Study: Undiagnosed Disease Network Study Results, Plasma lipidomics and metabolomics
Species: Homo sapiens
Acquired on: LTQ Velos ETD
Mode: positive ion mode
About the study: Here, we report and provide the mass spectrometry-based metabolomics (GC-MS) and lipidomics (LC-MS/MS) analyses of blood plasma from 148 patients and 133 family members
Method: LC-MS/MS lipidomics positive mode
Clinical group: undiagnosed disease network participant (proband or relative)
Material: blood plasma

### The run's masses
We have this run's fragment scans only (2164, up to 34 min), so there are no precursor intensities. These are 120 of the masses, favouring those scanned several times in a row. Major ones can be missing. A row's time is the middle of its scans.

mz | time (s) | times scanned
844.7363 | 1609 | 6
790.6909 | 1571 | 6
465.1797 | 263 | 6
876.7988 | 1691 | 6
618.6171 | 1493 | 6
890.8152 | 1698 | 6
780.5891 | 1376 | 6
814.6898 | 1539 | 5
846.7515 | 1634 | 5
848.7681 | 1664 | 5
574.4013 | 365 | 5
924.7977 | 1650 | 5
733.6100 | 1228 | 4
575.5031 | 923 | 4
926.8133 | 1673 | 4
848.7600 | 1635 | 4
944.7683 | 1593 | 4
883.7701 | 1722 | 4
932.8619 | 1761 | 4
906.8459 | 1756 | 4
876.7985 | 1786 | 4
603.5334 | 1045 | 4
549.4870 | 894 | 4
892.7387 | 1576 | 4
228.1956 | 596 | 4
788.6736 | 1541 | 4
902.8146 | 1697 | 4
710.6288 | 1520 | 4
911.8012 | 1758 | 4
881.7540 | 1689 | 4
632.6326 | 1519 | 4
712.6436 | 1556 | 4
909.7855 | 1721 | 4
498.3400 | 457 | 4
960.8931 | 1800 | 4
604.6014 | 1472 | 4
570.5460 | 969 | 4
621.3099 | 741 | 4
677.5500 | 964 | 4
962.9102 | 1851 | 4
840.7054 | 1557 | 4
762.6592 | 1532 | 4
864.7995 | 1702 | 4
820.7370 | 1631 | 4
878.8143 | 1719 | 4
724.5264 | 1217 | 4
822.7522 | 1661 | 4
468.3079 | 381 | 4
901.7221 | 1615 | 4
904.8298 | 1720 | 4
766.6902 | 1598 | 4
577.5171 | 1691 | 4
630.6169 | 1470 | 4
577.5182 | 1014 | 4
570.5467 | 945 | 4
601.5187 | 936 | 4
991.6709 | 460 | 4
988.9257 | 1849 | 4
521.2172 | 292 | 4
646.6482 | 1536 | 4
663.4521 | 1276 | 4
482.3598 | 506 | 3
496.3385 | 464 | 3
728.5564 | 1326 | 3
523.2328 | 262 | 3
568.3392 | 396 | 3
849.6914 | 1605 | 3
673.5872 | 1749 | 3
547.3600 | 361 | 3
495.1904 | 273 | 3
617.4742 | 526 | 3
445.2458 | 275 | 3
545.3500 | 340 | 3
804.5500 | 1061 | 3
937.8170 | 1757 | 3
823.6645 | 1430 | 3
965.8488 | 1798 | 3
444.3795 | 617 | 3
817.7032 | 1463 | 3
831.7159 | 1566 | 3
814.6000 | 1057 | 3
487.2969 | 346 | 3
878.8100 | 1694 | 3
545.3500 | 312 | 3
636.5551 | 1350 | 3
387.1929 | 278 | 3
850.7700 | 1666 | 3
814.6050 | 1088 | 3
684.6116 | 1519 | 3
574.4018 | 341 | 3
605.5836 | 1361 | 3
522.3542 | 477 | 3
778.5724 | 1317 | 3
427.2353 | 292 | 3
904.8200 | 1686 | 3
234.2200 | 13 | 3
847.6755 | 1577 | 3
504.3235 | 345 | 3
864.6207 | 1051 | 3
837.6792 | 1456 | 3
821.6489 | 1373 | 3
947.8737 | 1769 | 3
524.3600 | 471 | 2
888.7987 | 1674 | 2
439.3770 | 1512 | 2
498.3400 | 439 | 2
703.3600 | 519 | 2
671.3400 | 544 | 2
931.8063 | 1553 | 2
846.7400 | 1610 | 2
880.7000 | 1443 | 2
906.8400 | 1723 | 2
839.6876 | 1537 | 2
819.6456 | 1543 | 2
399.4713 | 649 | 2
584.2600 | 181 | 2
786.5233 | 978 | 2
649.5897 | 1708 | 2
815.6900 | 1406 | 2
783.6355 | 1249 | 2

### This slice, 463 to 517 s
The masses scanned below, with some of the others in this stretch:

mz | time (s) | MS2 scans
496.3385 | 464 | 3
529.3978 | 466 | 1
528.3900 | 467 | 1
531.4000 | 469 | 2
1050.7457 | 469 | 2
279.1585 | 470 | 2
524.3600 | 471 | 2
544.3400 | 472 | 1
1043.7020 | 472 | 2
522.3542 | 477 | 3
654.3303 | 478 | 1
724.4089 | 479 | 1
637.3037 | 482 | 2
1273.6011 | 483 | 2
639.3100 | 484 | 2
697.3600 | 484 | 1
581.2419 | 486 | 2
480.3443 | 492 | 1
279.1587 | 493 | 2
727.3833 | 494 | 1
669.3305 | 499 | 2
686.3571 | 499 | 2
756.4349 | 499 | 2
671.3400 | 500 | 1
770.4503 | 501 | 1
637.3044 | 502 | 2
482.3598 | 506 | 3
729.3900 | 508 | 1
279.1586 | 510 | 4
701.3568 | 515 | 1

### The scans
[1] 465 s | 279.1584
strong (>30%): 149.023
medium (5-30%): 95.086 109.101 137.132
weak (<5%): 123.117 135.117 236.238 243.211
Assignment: Tentatively Dibutyl phthalate, CCCCOC(=O)c1ccccc1C(=O)OCCCC or a related isomer (C16H22O4, [M+H]+). (p = 0.51). Likely class: Benzene and substituted derivatives.
Assigned peaks:
- 95.086: C7H11+
- 109.101: C8H13+
- 137.132: C10H17+
- 149.023: C8H5O3+

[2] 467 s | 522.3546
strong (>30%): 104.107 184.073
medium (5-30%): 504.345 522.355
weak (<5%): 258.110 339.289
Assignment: Level 3: LPC 18:1 | C26H52NO7P | [M+H]+.
Assigned peaks:
- 104.107: C5H14NO+
- 184.073: C5H15NO4P+
- 504.345: C26H51NO6P+ loss of H2O
- 522.355: C26H53NO7P+ (precursor)

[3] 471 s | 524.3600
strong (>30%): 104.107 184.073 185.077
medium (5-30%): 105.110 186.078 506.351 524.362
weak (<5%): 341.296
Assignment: Ion formula probably C26H53NO7P+. The selected precursor is its M+2 isotope peak. (p = 0.75)

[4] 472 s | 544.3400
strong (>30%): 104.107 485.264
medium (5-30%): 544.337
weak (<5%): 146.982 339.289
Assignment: Likely the lipid LPC 20:4 (C28H50NO7P, [M+H]+). (p = 0.87).
Assigned peaks:
- 104.107: C5H14NO+
- 485.264: C25H42O7P+ loss of C3H9N
- 544.337: C28H51NO7P+ (precursor)

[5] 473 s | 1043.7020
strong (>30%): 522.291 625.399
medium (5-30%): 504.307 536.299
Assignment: Elutes with scan 2, and together they fit one molecule, C26H52NO7P, as [M+H]+ there and [2M+H]+ here. The ion is then C52H105N2O14P2+.

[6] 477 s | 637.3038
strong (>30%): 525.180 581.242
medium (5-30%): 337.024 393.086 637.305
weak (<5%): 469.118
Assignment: Ion formula probably C33H51O8P2+. This ion alone may not settle the call. (p = 0.72).
Assigned peaks:
- 337.024: C11H15O8P2+
- 393.086: C15H23O8P2+
- 469.118: C21H27O8P2+
- 525.180: C25H35O8P2+
- 581.242: C29H43O8P2+ loss of C4H8
- 637.305: C33H51O8P2+ (precursor)

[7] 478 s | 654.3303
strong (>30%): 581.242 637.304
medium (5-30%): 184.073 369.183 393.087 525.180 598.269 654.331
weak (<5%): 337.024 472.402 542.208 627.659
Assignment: Ion formula probably C33H54NO8P2+. (p = 0.58).
Assigned peaks:
- 184.073: C5H15NO4P+
- 369.183: C19H30O5P+
- 393.087: C15H23O8P2+
- 525.180: C25H35O8P2+
- 542.208: C25H38NO8P2+
- 581.242: C29H43O8P2+ loss of C4H11N
- 598.269: C29H46NO8P2+ loss of C4H8
- 637.304: C33H51O8P2+ loss of NH3
- 654.331: C33H54NO8P2+ (precursor)

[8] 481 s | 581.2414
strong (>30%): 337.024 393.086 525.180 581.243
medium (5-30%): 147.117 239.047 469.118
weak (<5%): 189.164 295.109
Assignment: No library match. Ranked ion formulas (unconfirmed): C29H43O8P2+, score 0.18. Neutral losses: C4H8 to 525.180. Low-mass fragments fit 147.117 C11H15+.

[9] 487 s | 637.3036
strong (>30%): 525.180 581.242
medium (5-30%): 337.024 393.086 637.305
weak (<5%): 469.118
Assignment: Ion formula probably C33H51O8P2+. This ion alone may not settle the call. (p = 0.70).
Assigned peaks:
- 337.024: C11H15O8P2+
- 393.086: C15H23O8P2+
- 469.118: C21H27O8P2+
- 525.180: C25H35O8P2+
- 581.242: C29H43O8P2+ loss of C4H8
- 637.305: C33H51O8P2+ (precursor)

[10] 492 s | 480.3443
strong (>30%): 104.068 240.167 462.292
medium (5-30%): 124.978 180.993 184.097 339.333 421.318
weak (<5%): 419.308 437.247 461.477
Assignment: Ion formula probably C24H51NO6P+. This scan alone may not settle the call.

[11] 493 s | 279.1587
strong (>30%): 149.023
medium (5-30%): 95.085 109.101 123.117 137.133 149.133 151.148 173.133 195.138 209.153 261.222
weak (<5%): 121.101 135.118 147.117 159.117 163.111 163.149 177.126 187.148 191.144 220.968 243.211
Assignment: Likely formula C16H22O4 ([M+H]+, ion C16H23O4+). (p = 0.99). Likely class: Benzene and substituted derivatives.
Assigned peaks:
- 95.085: C7H11+
- 109.101: C8H13+
- 123.117: C9H15+
- 135.118: C10H15+
- 137.133: C10H17+
- 149.023: C8H5O3+
- 149.133: C11H17+
- 151.148: C11H19+
- 173.133: C13H17+
- 195.138: C12H19O2+ loss of C4H4O2
- 209.153: C13H21O2+ loss of C3H2O2

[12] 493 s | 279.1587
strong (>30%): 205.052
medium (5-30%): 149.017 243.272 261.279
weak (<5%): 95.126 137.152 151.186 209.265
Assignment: Ion formula C16H23O4+; adduct and structure open. This scan alone may not settle the call. Much of the strong signal is not assigned to this ion.

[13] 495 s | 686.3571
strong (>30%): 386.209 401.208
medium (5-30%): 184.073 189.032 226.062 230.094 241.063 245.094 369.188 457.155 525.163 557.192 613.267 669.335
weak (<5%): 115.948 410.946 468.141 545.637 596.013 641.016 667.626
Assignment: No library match. Ranked ion formulas (unconfirmed): C43H48N3O5+, score 0.32.

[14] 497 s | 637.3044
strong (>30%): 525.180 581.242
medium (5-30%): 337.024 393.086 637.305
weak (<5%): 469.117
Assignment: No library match. Ranked ion formulas (unconfirmed): C27H50NaO15+, score 0.31. Neutral losses: C4H8 to 581.242.

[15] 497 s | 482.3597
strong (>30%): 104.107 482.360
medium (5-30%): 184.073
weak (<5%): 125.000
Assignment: Likely the lipid LPC O-16:0 (C24H52NO6P, [M+H]+). (p = 0.84).
Assigned peaks:
- 104.107: C5H14NO+
- 125.000: C2H6O4P+
- 184.073: C5H15NO4P+
- 482.360: C24H53NO6P+ (precursor)

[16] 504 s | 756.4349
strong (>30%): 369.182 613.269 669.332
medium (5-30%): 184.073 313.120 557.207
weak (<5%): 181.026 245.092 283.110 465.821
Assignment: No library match. Ranked ion formulas (unconfirmed): C48H58N3O5+, score 0.08.

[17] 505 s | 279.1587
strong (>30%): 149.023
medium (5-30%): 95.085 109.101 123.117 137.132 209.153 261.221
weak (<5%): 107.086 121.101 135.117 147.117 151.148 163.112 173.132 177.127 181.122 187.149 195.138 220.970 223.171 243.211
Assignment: Likely formula C16H22O4 ([M+H]+, ion C16H23O4+). (p = 0.99). Likely class: Benzene and substituted derivatives.
Assigned peaks:
- 95.085: C7H11+
- 109.101: C8H13+
- 123.117: C9H15+
- 137.132: C10H17+
- 149.023: C8H5O3+
- 209.153: C13H21O2+ loss of C3H2O2

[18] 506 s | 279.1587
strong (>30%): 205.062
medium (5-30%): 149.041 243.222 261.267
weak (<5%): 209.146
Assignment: Ion formula C16H23O4+; adduct and structure open. This scan alone may not settle the call. Much of the strong signal is not assigned to this ion.

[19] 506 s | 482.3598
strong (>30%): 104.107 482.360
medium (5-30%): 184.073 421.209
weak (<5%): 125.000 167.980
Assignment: Tentatively the lipid LPC O-16:0 (C24H52NO6P, [M+H]+). This scan alone may not settle the call. (p = 0.63).
Assigned peaks:
- 104.107: C5H14NO+
- 184.073: C5H15NO4P+
- 482.360: C24H53NO6P+ (precursor)

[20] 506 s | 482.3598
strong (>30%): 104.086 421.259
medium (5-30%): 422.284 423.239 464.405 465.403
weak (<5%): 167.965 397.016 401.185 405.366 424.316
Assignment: Ion formula C24H53NO6P+; adduct and structure open. This scan alone may not settle the call. Much of the strong signal is not assigned to this ion.

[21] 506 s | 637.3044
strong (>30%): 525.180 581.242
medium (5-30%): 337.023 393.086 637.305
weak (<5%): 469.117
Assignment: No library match. Ranked ion formulas (unconfirmed): C29H49O15+, score 0.71. The first would be C29H48O15 as [M+H]+. Assuming C29H49O15+: assigned product ions: 581.242 C25H41O15+, 525.180 C21H33O15+, 469.117 C17H25O15+, 393.086 C11H21O15+. Neutral losses: C4H8 to 581.242.

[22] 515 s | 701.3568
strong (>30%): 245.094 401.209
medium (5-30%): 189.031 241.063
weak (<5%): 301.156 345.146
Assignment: Ion formula probably C35H59O10P2+. (p = 0.75).
Assigned peaks:
- 189.031: C7H10O4P+
- 241.063: C11H14O4P+
- 245.094: C11H18O4P+
- 401.209: C20H34O6P+

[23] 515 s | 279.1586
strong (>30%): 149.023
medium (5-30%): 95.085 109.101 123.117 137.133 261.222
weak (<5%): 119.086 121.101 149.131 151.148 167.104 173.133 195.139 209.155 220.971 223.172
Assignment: Likely formula C16H22O4 ([M+H]+, ion C16H23O4+). (p = 0.95). Likely class: Benzene and substituted derivatives.
Assigned peaks:
- 95.085: C7H11+
- 109.101: C8H13+
- 123.117: C9H15+
- 137.133: C10H17+
- 149.023: C8H5O3+
- 173.133: C13H17+
- 195.139: C12H19O2+ loss of C4H4O2

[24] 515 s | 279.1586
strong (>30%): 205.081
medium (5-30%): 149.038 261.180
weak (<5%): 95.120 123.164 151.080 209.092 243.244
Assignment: Ion formula C16H23O4+; adduct and structure open. This scan alone may not settle the call. Much of the strong signal is not assigned to this ion.

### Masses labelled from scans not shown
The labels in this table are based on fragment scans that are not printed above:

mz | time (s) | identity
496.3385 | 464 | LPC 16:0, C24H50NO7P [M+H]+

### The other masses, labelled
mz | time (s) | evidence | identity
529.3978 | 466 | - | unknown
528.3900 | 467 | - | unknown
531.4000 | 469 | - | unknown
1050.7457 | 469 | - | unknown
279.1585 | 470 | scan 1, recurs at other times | tentatively Dibutyl phthalate or an isomer, C16H22O4 [M+H]+, usually a lab contaminant (perhaps background, or a peak's tail)
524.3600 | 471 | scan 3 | perhaps an isotope peak of C26H53NO7P+
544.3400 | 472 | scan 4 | likely LPC 20:4, C28H50NO7P [M+H]+
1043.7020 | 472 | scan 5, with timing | probably [2M+H]+ of the molecule that gives 522.3542 (LPC 18:1)
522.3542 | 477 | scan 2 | LPC 18:1, C26H52NO7P [M+H]+
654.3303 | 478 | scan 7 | tentatively C33H54NO8P2+
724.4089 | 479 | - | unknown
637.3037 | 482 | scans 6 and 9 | tentatively C33H51O8P2+
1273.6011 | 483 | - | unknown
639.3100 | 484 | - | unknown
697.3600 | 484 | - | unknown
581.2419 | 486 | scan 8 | unknown
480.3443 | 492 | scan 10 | tentatively C24H51NO6P+
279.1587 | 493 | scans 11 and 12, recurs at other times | probably C16H22O4 [M+H]+ (perhaps background, or a peak's tail)
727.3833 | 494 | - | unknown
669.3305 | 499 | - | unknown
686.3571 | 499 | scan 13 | unknown
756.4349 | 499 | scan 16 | unknown
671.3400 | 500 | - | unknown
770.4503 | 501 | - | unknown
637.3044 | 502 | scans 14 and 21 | unknown
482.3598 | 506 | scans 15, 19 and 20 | likely LPC O-16:0, C24H52NO6P [M+H]+
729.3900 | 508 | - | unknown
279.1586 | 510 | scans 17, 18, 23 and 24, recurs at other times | probably C16H22O4 [M+H]+ (perhaps background, or a peak's tail)
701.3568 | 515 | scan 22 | tentatively C35H59O10P2+

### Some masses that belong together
- At 477 s, 2 masses probably come from one molecule, LPC 18:1 (C26H52NO7P): 522.3542 [M+H]+ and 1043.7020 [2M+H]+.